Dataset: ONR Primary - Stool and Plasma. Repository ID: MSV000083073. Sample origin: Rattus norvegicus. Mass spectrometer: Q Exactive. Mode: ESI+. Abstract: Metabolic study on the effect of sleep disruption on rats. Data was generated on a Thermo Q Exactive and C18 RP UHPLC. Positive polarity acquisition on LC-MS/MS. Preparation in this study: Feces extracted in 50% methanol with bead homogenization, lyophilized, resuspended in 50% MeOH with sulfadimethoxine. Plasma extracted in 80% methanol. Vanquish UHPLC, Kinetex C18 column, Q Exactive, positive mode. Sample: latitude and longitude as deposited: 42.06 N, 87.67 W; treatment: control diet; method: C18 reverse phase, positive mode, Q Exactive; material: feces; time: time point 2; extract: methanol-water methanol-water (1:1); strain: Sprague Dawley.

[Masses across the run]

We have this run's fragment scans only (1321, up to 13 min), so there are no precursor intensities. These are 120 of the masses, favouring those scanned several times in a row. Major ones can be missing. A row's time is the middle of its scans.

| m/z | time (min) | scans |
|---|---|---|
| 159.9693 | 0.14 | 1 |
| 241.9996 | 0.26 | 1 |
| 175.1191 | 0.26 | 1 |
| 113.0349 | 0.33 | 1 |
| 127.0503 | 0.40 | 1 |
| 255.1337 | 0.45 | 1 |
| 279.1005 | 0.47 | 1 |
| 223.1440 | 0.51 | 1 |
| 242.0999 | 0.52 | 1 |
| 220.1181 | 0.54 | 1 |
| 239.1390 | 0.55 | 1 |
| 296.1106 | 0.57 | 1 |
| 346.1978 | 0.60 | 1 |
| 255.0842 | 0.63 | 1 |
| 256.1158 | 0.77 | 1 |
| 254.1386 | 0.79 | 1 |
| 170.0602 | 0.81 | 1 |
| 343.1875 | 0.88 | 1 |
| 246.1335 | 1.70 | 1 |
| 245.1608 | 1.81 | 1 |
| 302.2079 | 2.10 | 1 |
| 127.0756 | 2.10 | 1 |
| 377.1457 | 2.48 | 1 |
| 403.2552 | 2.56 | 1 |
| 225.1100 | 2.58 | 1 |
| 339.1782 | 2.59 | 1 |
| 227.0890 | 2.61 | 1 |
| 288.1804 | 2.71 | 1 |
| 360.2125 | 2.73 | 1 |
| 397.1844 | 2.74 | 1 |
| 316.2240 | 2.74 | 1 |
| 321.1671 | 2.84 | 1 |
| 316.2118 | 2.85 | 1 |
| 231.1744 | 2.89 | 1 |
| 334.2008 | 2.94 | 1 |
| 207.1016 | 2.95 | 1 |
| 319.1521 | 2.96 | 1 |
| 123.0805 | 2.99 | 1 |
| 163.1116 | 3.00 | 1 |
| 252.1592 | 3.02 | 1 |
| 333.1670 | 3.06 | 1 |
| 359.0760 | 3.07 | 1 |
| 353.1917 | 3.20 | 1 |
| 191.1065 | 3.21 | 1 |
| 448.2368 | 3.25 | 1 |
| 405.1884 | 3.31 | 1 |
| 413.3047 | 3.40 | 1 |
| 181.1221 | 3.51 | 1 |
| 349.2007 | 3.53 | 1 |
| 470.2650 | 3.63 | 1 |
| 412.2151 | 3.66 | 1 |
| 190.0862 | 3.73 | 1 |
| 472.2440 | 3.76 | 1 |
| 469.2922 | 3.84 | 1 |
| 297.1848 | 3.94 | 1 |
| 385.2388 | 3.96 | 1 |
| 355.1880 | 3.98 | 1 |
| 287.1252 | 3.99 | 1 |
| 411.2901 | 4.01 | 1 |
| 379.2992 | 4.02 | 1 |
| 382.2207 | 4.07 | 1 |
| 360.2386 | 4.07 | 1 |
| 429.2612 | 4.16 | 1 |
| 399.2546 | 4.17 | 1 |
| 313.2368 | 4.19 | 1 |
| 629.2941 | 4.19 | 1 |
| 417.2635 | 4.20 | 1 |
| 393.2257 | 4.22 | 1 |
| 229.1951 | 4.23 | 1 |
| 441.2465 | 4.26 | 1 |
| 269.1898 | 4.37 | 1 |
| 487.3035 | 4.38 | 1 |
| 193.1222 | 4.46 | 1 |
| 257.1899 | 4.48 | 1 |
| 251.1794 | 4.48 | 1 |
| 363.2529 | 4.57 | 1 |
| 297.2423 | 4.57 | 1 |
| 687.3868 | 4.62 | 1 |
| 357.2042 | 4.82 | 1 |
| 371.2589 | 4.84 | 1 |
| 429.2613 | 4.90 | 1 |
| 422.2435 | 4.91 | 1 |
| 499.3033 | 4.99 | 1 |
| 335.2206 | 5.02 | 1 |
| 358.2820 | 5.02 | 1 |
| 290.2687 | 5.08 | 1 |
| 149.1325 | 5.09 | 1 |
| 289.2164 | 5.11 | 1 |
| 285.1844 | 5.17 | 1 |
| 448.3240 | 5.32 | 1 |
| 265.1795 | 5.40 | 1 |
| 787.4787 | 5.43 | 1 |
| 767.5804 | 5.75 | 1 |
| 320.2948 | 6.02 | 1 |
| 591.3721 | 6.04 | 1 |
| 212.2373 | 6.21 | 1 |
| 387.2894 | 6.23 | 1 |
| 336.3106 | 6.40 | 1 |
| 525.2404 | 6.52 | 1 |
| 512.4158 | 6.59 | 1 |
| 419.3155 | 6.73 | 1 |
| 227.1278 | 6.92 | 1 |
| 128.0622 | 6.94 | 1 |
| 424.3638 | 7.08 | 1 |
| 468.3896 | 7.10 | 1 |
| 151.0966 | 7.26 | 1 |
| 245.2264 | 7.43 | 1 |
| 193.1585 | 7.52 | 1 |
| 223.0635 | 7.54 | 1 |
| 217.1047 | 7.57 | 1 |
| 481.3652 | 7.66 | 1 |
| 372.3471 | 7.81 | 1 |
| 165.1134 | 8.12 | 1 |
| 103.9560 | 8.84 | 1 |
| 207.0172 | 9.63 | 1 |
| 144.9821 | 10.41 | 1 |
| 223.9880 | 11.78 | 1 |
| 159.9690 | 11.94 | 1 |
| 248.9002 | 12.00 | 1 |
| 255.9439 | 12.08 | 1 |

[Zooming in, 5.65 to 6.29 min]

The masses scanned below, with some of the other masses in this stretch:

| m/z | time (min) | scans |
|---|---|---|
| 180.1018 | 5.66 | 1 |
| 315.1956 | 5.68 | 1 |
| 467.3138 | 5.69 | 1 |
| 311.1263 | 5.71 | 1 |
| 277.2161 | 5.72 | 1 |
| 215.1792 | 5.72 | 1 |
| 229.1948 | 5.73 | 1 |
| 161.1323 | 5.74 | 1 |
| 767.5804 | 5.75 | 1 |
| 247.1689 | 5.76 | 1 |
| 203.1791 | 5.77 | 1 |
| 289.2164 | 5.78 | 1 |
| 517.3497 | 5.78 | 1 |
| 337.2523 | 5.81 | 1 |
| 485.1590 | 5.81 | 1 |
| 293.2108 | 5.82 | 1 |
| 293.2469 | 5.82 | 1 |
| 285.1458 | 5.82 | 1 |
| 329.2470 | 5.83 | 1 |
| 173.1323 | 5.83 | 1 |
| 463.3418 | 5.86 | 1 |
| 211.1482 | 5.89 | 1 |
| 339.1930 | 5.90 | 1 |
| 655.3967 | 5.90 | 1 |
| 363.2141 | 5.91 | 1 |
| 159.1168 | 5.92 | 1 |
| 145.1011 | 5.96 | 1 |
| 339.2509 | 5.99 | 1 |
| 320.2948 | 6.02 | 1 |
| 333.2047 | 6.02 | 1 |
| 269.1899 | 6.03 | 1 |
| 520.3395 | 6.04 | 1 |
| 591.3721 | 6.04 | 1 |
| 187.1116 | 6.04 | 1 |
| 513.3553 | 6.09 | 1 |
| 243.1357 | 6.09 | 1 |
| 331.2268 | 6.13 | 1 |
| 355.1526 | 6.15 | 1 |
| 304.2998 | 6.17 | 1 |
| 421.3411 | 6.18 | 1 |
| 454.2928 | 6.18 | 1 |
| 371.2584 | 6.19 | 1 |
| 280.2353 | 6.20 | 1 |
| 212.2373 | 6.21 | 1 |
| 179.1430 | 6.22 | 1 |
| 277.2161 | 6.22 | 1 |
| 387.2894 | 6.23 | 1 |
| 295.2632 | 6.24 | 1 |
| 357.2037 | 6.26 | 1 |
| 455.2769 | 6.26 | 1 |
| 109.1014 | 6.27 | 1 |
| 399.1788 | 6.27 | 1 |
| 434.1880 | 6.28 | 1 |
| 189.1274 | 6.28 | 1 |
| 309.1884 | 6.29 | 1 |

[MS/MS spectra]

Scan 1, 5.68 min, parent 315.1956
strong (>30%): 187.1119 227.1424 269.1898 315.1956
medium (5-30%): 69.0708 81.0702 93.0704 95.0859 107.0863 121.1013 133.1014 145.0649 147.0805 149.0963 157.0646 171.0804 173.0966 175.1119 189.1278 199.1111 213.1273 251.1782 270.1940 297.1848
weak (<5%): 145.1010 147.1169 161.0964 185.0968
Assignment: [M+H]+ of C20H26O3; a weak lead is CC(C)c1ccc2c(c1)C(=O)CC1C(C)(C(=O)O)CCCC21C or something close to it. (p = 0.57).
Ranked candidates for C20H26O3 [M+H]+:
CC(C)c1ccc2c(c1)C(=O)CC1C(C)(C(=O)O)CCCC21C (23%)
CC(C)c1ccc2c(c1)C(=O)CC1C(C)(OC=O)CCCC21C (8%)
12-Oxograndiflorenic acid, C=C1CC23CCC4C(C)(C(=O)O)CCCC4(C)C2=CC(=O)C1C3 (6%)
CC(C)c1ccc2c(c1)CC(=O)C1C(C)(C(=O)O)CCCC21C (5%)
CC(C)c1ccc2c(c1)C(=O)CC1(C)C(C(=O)O)CCCC21C (4%)
not listed (54%)
Fragment ions:
315.1956 = precursor
297.1848 = C20H25O2+ (loss of H2O)
269.1898 = C19H25O+ (loss of CH2O2)
213.1273 = C15H17O+ (loss of C5H10O2)
189.1278 = C13H17O+ (loss of C7H10O2)
187.1119 = C13H15O+ (loss of C7H12O2)
185.0968 = C13H13O+ (loss of C7H14O2)
175.1119 = C12H15O+ (loss of C8H12O2)
173.0966 = C12H13O+ (loss of C8H14O2)
171.0804 = C12H11O+ (loss of C8H16O2)
161.0964 = C11H13O+ (loss of C9H14O2)
157.0646 = C11H9O+ (loss of C9H18O2)
149.0963 = C10H13O+ (loss of C10H14O2)
147.1169 = C11H15+ (loss of C9H12O3)
147.0805 = C10H11O+ (loss of C10H16O2)
145.1010 = C11H13+ (loss of C9H14O3)
145.0649 = C10H9O+ (loss of C10H18O2)
133.1014 = C10H13+ (loss of C10H14O3)
121.1013 = C9H13+ (loss of C11H14O3)
107.0863 = C8H11+
95.0859 = C7H11+
93.0704 = C7H9+
81.0702 = C6H9+
69.0708 = C5H9+

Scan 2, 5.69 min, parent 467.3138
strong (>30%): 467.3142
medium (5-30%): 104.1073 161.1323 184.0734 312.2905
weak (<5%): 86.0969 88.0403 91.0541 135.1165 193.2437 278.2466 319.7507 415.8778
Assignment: Small ions: 104.1073 C5H14NO+, 91.0541 C7H7+, 86.0969 C5H12N+. Often a marker: 104.1073 (choline); isomers are possible. No confident formula. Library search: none.

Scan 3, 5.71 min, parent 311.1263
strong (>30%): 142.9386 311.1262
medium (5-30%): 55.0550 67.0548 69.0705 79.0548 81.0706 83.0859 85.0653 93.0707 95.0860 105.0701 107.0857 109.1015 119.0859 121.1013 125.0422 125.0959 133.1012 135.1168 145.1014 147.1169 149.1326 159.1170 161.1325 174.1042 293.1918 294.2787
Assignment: Small ions: 161.1325 C12H17+, 159.1170 C12H15+, 149.1326 C11H17+, 147.1169 C11H15+, 145.1014 C11H13+, 135.1168 C10H15+, 133.1012 C10H13+, 121.1013 C9H13+, 119.0859 C9H11+, 109.1015 C8H13+, 107.0857 C8H11+, 105.0701 C8H9+, 95.0860 C7H11+, 85.0653 C5H9O+, 83.0859 C6H11+, 81.0706 C6H9+, 79.0548 C6H7+, 69.0705 C5H9+, 67.0548 C5H7+. No confident formula. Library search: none.

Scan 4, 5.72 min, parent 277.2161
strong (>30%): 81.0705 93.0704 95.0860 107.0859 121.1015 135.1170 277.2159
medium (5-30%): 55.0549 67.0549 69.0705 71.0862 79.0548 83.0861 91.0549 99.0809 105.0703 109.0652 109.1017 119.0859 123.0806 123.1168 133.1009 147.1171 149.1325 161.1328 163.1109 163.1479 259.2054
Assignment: FA 18:3;O, C18H30O3, [M+H-H2O]+ (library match). The places of the oxygens and of any double bond are not determined.
Fragment ions:
277.2159 = precursor
259.2054 = C18H27O+ (loss of H2O)
163.1479 = C12H19+ (loss of C6H10O2)
161.1328 = C12H17+ (loss of C6H12O2)
149.1325 = C11H17+ (loss of C7H12O2)
147.1171 = C11H15+ (loss of C7H14O2)
135.1170 = C10H15+ (loss of C8H14O2)
133.1009 = C10H13+ (loss of C8H16O2)
123.1168 = C9H15+ (loss of C9H14O2)
123.0806 = C8H11O+ (loss of C10H18O)
121.1015 = C9H13+ (loss of C9H16O2)
119.0859 = C9H11+ (loss of C9H18O2)
109.1017 = C8H13+ (loss of C10H16O2)
109.0652 = C7H9O+ (loss of C11H20O)
107.0859 = C8H11+ (loss of C10H18O2)
105.0703 = C8H9+ (loss of C10H20O2)
99.0809 = C6H11O+ (loss of C12H18O)
95.0860 = C7H11+ (loss of C11H18O2)
93.0704 = C7H9+ (loss of C11H20O2)
91.0549 = C7H7+ (loss of C11H22O2)
83.0861 = C6H11+ (loss of C12H18O2)
81.0705 = C6H9+ (loss of C12H20O2)
79.0548 = C6H7+ (loss of C12H22O2)
69.0705 = C5H9+
67.0549 = C5H7+
55.0549 = C4H7+

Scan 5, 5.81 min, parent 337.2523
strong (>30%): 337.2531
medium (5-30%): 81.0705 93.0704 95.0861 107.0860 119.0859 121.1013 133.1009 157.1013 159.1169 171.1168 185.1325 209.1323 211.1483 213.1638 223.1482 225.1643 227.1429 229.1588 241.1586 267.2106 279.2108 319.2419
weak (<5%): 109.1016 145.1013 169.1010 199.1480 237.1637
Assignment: Ion formula C24H33O+; adduct and structure open. (p = 0.99).
Fragment ions:
337.2531 = precursor
319.2419 = C24H31+ (loss of H2O)
279.2108 = C21H27+ (loss of C3H6O)
267.2106 = C20H27+ (loss of C4H6O)
241.1586 = C17H21O+ (loss of C7H12)
237.1637 = C18H21+ (loss of C6H12O)
229.1588 = C16H21O+ (loss of C8H12)
227.1429 = C16H19O+ (loss of C8H14)
225.1643 = C17H21+ (loss of C7H12O)
223.1482 = C17H19+ (loss of C7H14O)
213.1638 = C16H21+ (loss of C8H12O)
211.1483 = C16H19+ (loss of C8H14O)
209.1323 = C16H17+ (loss of C8H16O)
199.1480 = C15H19+ (loss of C9H14O)
185.1325 = C14H17+ (loss of C10H16O)
171.1168 = C13H15+ (loss of C11H18O)
169.1010 = C13H13+ (loss of C11H20O)
159.1169 = C12H15+ (loss of C12H18O)
157.1013 = C12H13+ (loss of C12H20O)
145.1013 = C11H13+ (loss of C13H20O)
133.1009 = C10H13+
121.1013 = C9H13+
119.0859 = C9H11+
109.1016 = C8H13+
107.0860 = C8H11+
95.0861 = C7H11+
93.0704 = C7H9+
81.0705 = C6H9+

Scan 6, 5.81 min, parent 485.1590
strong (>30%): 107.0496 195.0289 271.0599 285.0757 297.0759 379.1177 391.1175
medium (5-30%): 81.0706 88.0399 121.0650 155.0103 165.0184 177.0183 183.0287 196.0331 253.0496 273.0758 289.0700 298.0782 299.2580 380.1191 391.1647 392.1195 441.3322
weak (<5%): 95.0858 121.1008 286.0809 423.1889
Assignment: Likely formula C29H24O7 ([M+H]+, ion C29H25O7+). (p = 0.98).
Fragment ions:
391.1175 = C23H19O6+ (loss of C6H6O)
379.1177 = C22H19O6+ (loss of C7H6O)
297.0759 = C17H13O5+ (loss of C12H12O2)
285.0757 = C16H13O5+
273.0758 = C15H13O5+
271.0599 = C15H11O5+
253.0496 = C15H9O4+
195.0289 = C9H7O5+
183.0287 = C8H7O5+
177.0183 = C9H5O4+
165.0184 = C8H5O4+
121.1008 = C9H13+
121.0650 = C8H9O+
107.0496 = C7H7O+
95.0858 = C7H11+
81.0706 = C6H9+

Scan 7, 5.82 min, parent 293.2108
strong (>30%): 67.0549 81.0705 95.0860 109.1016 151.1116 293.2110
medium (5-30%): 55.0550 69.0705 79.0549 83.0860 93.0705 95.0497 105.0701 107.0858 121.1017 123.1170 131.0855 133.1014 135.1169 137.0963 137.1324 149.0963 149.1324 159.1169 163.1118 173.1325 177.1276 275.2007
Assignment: Ion formula C18H29O3+; adduct and structure open. (p = 1.00).
Fragment ions:
293.2110 = precursor
275.2007 = C18H27O2+ (loss of H2O)
177.1276 = C12H17O+ (loss of C6H12O2)
173.1325 = C13H17+ (loss of C5H12O3)
163.1118 = C11H15O+ (loss of C7H14O2)
159.1169 = C12H15+ (loss of C6H14O3)
151.1116 = C10H15O+ (loss of C8H14O2)
149.1324 = C11H17+ (loss of C7H12O3)
149.0963 = C10H13O+ (loss of C8H16O2)
137.1324 = C10H17+ (loss of C8H12O3)
137.0963 = C9H13O+ (loss of C9H16O2)
135.1169 = C10H15+ (loss of C8H14O3)
133.1014 = C10H13+ (loss of C8H16O3)
131.0855 = C10H11+ (loss of C8H18O3)
123.1170 = C9H15+ (loss of C9H14O3)
121.1017 = C9H13+ (loss of C9H16O3)
109.1016 = C8H13+ (loss of C10H16O3)
107.0858 = C8H11+ (loss of C10H18O3)
105.0701 = C8H9+ (loss of C10H20O3)
95.0860 = C7H11+ (loss of C11H18O3)
95.0497 = C6H7O+ (loss of C12H22O2)
93.0705 = C7H9+
83.0860 = C6H11+
81.0705 = C6H9+
79.0549 = C6H7+
69.0705 = C5H9+
67.0549 = C5H7+
55.0550 = C4H7+

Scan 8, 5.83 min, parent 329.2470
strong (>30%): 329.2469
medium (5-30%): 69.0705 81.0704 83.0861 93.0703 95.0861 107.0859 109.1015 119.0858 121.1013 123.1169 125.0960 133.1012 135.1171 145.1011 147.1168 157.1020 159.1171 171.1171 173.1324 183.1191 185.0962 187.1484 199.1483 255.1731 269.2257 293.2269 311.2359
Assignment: Ion formula C22H33O2+; adduct and structure open. (p = 1.00).
Fragment ions:
329.2469 = precursor
293.2269 = C22H29+ (loss of 2 H2O)
199.1483 = C15H19+ (loss of C7H14O2)
187.1484 = C14H19+ (loss of C8H14O2)
185.0962 = C13H13O+ (loss of C9H20O)
173.1324 = C13H17+ (loss of C9H16O2)
171.1171 = C13H15+ (loss of C9H18O2)
159.1171 = C12H15+ (loss of C10H18O2)
157.1020 = C12H13+ (loss of C10H20O2)
147.1168 = C11H15+ (loss of C11H18O2)
145.1011 = C11H13+ (loss of C11H20O2)
135.1171 = C10H15+ (loss of C12H18O2)
133.1012 = C10H13+ (loss of C12H20O2)
125.0960 = C8H13O+
123.1169 = C9H15+
121.1013 = C9H13+
119.0858 = C9H11+
109.1015 = C8H13+
107.0859 = C8H11+
95.0861 = C7H11+
93.0703 = C7H9+
83.0861 = C6H11+
81.0704 = C6H9+
69.0705 = C5H9+

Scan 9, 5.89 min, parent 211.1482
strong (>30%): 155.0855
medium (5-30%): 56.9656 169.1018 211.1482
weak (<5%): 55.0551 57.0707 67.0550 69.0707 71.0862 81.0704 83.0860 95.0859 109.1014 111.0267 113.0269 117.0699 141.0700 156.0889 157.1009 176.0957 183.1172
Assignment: Ion formula C16H19+; adduct and structure open. (p = 0.99).
Fragment ions:
211.1482 = precursor
169.1018 = C13H13+ (loss of C3H6)
155.0855 = C12H11+ (loss of C4H8)
95.0859 = C7H11+ (loss of C9H8)
69.0707 = C5H9+ (loss of C11H10)

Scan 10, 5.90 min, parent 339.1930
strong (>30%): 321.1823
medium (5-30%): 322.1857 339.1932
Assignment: Likely formula C20H28O3 ([M+Na]+, ion C20H28NaO3+). (p = 0.91).
Ranked candidates for C20H28O3 [M+Na]+:
CC(C)(O)c1ccc2c(c1)CCC1C(C)(C(=O)O)CCCC21C (23%)
CC(C)c1ccc2c(c1)C(O)CC1C(C)(C(=O)O)CCCC21C (10%)
not listed (67%)
Fragment ions:
339.1932 = precursor
321.1823 = C20H26NaO2+ (loss of H2O)

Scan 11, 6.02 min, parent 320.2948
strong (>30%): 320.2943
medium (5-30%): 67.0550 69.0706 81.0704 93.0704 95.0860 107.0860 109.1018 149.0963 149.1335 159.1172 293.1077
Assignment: Ion formula C21H38NO+; adduct and structure open. (p = 0.97).
Fragment ions:
320.2943 = precursor
159.1172 = C12H15+
149.1335 = C11H17+ (loss of C10H21NO)
149.0963 = C10H13O+ (loss of C11H25N)
109.1018 = C8H13+
107.0860 = C8H11+
95.0860 = C7H11+
93.0704 = C7H9+
81.0704 = C6H9+
69.0706 = C5H9+
67.0550 = C5H7+

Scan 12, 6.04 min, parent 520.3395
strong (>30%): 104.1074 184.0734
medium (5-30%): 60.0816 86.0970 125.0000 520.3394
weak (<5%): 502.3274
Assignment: lysophosphatidylcholine; LPC 18:2; C26H50NO7P; [M+H]+. The chain is known only by its carbons and double bonds.
Fragment ions:
520.3394 = precursor
184.0734 = C5H15NO4P+
125.0000 = C2H6O4P+
104.1074 = C5H14NO+
86.0970 = C5H12N+
60.0816 = C3H10N+

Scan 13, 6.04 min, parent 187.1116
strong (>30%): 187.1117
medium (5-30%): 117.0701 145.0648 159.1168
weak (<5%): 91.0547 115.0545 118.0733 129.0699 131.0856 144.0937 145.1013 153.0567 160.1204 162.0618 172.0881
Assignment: Ion formula C13H15O+; adduct and structure open. (p = 1.00).
Fragment ions:
187.1117 = precursor
172.0881 = C12H12O+•
159.1168 = C12H15+ (loss of CO)
145.1013 = C11H13+ (loss of C2H2O)
145.0648 = C10H9O+ (loss of C3H6)
131.0856 = C10H11+ (loss of C3H4O)
117.0701 = C9H9+ (loss of C4H6O)
115.0545 = C9H7+ (loss of C4H8O)

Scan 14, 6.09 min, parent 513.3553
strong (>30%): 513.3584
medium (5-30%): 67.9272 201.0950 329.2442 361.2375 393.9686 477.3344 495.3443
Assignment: Likely formula C30H50O5 ([M+Na]+, ion C30H50NaO5+). (p = 0.95).
Ranked candidates for C30H50O5 [M+Na]+:
Cycloastragenol, CC(C)(O)C1CCC(C)(C2C(O)CC3(C)C4CC(O)C5C(C)(C)C(O)CCC56CC46CCC23C)O1 (47%)
not listed (53%)
Fragment ions:
513.3584 = precursor
495.3443 = C30H48NaO4+ (loss of H2O)
361.2375 = C22H33O4+ (loss of C8H17NaO)

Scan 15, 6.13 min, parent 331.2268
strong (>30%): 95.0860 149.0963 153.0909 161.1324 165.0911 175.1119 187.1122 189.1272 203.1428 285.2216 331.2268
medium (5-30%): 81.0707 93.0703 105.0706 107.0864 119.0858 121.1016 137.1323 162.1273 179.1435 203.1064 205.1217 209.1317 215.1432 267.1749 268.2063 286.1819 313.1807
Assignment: Ion formula C21H31O3+; adduct and structure open. (p = 1.00).
Fragment ions:
331.2268 = precursor
285.2216 = C20H29O+ (loss of CH2O2)
267.1749 = C19H23O+
215.1432 = C15H19O+ (loss of C6H12O2)
203.1428 = C14H19O+ (loss of C7H12O2)
203.1064 = C13H15O2+ (loss of C8H16O)
189.1272 = C13H17O+ (loss of C8H14O2)
187.1122 = C13H15O+ (loss of C8H16O2)
179.1435 = C12H19O+ (loss of C9H12O2)
175.1119 = C12H15O+ (loss of C9H16O2)
165.0911 = C10H13O2+ (loss of C11H18O)
161.1324 = C12H17+ (loss of C9H14O3)
153.0909 = C9H13O2+ (loss of C12H18O)
149.0963 = C10H13O+ (loss of C11H18O2)
137.1323 = C10H17+ (loss of C11H14O3)
121.1016 = C9H13+
119.0858 = C9H11+
107.0864 = C8H11+
105.0706 = C8H9+
95.0860 = C7H11+
93.0703 = C7H9+
81.0707 = C6H9+

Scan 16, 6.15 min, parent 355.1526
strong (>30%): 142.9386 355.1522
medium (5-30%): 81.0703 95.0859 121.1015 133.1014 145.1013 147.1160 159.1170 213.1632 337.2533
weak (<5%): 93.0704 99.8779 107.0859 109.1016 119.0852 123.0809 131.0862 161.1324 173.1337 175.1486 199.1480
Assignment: Small ions: 161.1324 C12H17+, 159.1170 C12H15+, 145.1013 C11H13+, 133.1014 C10H13+, 131.0862 C10H11+, 123.0809 C8H11O+, 121.1015 C9H13+, 109.1016 C8H13+, 107.0859 C8H11+, 95.0859 C7H11+, 93.0704 C7H9+, 81.0703 C6H9+. No confident formula. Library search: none.

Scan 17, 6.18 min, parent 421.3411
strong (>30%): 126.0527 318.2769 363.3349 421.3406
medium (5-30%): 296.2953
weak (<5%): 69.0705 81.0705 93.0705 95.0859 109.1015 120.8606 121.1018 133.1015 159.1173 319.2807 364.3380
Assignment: [M+Na]+ of C23H46N2O3; probably pendecamaine, CCCCCCCCCCCCCCCC(=O)NCCC[N+](C)(C)CC(=O)[O-] or a near isomer. (p = 0.77).
Fragment ions:
421.3406 = precursor
363.3349 = C21H44N2NaO+ (loss of C2H2O2)
318.2769 = C19H37NNaO+ (loss of C4H9NO2)
296.2953 = C19H38NO+ (loss of C4H8NNaO2)
159.1173 = C12H15+
133.1015 = C10H13+
126.0527 = C4H9NNaO2+
109.1015 = C8H13+
95.0859 = C7H11+
81.0705 = C6H9+
69.0705 = C5H9+

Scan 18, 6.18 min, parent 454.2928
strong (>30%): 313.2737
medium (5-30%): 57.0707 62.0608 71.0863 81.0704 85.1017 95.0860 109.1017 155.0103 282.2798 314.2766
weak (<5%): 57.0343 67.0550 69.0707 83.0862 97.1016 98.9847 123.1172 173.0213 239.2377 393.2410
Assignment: LPE 16:0, C21H44NO7P, [M+H]+; lysophosphatidylethanolamine by its class-specific fragments. The spectrum gives chain length, not branching or attachment site.
Fragment ions:
313.2737 = C19H37O3+ (loss of C2H8NO4P)
282.2798 = C18H36NO+ (loss of C3H9O6P)
155.0103 = C3H8O5P+
109.1017 = C8H13+
98.9847 = H4O4P+
95.0860 = C7H11+
85.1017 = C6H13+
81.0704 = C6H9+
71.0863 = C5H11+
62.0608 = C2H8NO+
57.0707 = C4H9+

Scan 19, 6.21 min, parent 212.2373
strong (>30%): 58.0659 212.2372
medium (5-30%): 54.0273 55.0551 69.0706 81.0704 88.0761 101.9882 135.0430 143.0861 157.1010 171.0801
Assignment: Ion formula C14H30N+; adduct and structure open. (p = 0.97).
Fragment ions:
212.2372 = precursor
81.0704 = C6H9+
69.0706 = C5H9+ (loss of C9H21N)
58.0659 = C3H8N+ (loss of C11H22)
55.0551 = C4H7+ (loss of C10H23N)

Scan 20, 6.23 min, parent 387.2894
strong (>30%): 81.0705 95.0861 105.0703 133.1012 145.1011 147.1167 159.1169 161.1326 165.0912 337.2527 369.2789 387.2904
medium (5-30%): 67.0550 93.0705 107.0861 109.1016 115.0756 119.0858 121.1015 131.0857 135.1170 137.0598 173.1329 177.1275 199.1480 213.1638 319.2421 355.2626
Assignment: Ion formula C25H39O3+; adduct and structure open. (p = 1.00).
Fragment ions:
387.2904 = precursor
369.2789 = C25H37O2+ (loss of H2O)
337.2527 = C24H33O+
319.2421 = C24H31+
213.1638 = C16H21+ (loss of C9H18O3)
199.1480 = C15H19+ (loss of C10H20O3)
177.1275 = C12H17O+
173.1329 = C13H17+
165.0912 = C10H13O2+
161.1326 = C12H17+
159.1169 = C12H15+
147.1167 = C11H15+
145.1011 = C11H13+
137.0598 = C8H9O2+
135.1170 = C10H15+
133.1012 = C10H13+
131.0857 = C10H11+
121.1015 = C9H13+
119.0858 = C9H11+
115.0756 = C6H11O2+
109.1016 = C8H13+
107.0861 = C8H11+
105.0703 = C8H9+
95.0861 = C7H11+
93.0705 = C7H9+
81.0705 = C6H9+
67.0550 = C5H7+

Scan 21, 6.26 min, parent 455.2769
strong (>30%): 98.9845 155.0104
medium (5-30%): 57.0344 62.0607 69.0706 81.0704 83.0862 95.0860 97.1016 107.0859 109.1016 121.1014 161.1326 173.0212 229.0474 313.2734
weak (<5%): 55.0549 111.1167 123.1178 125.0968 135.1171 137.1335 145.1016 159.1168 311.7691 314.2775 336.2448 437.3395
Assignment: Tentatively the lipid LPG O-15:1 (C21H43O8P, [M+H]+). (p = 0.68).
Fragment ions:
229.0474 = C6H14O7P+
173.0212 = C3H10O6P+
161.1326 = C12H17+
159.1168 = C12H15+
155.0104 = C3H8O5P+
145.1016 = C11H13+
137.1335 = C10H17+
135.1171 = C10H15+
125.0968 = C8H13O+
123.1178 = C9H15+
121.1014 = C9H13+
111.1167 = C8H15+
109.1016 = C8H13+
107.0859 = C8H11+
98.9845 = H4O4P+
97.1016 = C7H13+
95.0860 = C7H11+
83.0862 = C6H11+
81.0704 = C6H9+
69.0706 = C5H9+
57.0344 = C3H5O+

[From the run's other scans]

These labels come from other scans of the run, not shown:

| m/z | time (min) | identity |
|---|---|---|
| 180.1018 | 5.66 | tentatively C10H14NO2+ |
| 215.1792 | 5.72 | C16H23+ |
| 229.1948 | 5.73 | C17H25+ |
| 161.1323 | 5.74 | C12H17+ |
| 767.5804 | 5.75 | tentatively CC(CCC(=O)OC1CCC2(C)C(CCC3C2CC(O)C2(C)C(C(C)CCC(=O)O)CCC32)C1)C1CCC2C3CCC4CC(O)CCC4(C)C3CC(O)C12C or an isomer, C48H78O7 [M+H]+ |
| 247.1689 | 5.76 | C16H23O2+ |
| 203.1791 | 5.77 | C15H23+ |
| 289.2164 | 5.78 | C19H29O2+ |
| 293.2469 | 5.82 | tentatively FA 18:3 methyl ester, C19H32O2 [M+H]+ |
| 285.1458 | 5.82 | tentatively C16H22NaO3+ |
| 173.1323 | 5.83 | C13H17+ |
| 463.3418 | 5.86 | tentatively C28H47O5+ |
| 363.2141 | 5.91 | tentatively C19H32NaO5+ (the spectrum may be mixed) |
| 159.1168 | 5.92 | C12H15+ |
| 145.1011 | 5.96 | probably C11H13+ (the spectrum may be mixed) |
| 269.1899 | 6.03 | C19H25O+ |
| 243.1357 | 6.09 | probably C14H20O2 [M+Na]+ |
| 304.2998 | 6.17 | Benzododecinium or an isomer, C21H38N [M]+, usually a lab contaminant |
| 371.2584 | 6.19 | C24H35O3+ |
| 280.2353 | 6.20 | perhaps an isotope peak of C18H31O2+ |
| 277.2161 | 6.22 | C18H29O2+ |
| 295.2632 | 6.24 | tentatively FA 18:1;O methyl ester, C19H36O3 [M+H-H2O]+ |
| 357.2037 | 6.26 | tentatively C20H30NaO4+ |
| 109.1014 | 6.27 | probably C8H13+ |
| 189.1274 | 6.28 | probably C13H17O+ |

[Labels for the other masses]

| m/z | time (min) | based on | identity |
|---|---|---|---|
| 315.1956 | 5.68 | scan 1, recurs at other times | tentatively CC(C)c1ccc2c(c1)C(=O)CC1C(C)(C(=O)O)CCCC21C or an isomer, C20H26O3 [M+H]+ (perhaps background, or a peak's tail) |
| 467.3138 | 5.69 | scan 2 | unassigned |
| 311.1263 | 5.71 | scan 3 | unassigned |
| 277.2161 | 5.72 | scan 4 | putatively FA 18:3;O, C18H30O3 [M+H-H2O]+ |
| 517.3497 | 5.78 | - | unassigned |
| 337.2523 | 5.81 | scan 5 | C24H33O+ |
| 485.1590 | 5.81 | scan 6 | probably C29H24O7 [M+H]+ |
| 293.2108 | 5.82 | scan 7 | C18H29O3+ |
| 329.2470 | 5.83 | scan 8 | C22H33O2+ |
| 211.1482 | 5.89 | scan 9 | C16H19+ |
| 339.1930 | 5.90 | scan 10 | probably C20H28O3 [M+Na]+ |
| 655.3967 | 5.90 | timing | probably [2M+Na]+ of the molecule that gives 339.1930 (C20H28O3) |
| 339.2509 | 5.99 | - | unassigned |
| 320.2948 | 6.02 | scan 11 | C21H38NO+ |
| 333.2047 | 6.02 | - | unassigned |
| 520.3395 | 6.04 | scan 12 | LPC 18:2, C26H50NO7P [M+H]+ |
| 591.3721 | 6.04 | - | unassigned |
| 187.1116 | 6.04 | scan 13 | C13H15O+ |
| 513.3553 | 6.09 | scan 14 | probably C30H50O5 [M+Na]+ |
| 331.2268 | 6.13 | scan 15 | C21H31O3+ |
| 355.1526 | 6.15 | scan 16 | unassigned |
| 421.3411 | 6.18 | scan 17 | likely pendecamaine or an isomer, C23H46N2O3 [M+Na]+, usually a lab contaminant |
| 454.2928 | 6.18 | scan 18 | LPE 16:0, C21H44NO7P [M+H]+ |
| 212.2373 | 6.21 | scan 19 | C14H30N+ |
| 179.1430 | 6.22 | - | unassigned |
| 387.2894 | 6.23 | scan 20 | C25H39O3+ |
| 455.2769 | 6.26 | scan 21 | tentatively LPG O-15:1, C21H43O8P [M+H]+ |
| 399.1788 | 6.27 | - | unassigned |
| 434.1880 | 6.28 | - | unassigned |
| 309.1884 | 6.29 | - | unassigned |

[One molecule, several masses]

- At 5.90 min, 2 masses probably come from one molecule, C20H28O3: 339.1930 [M+Na]+ and 655.3967 [2M+Na]+.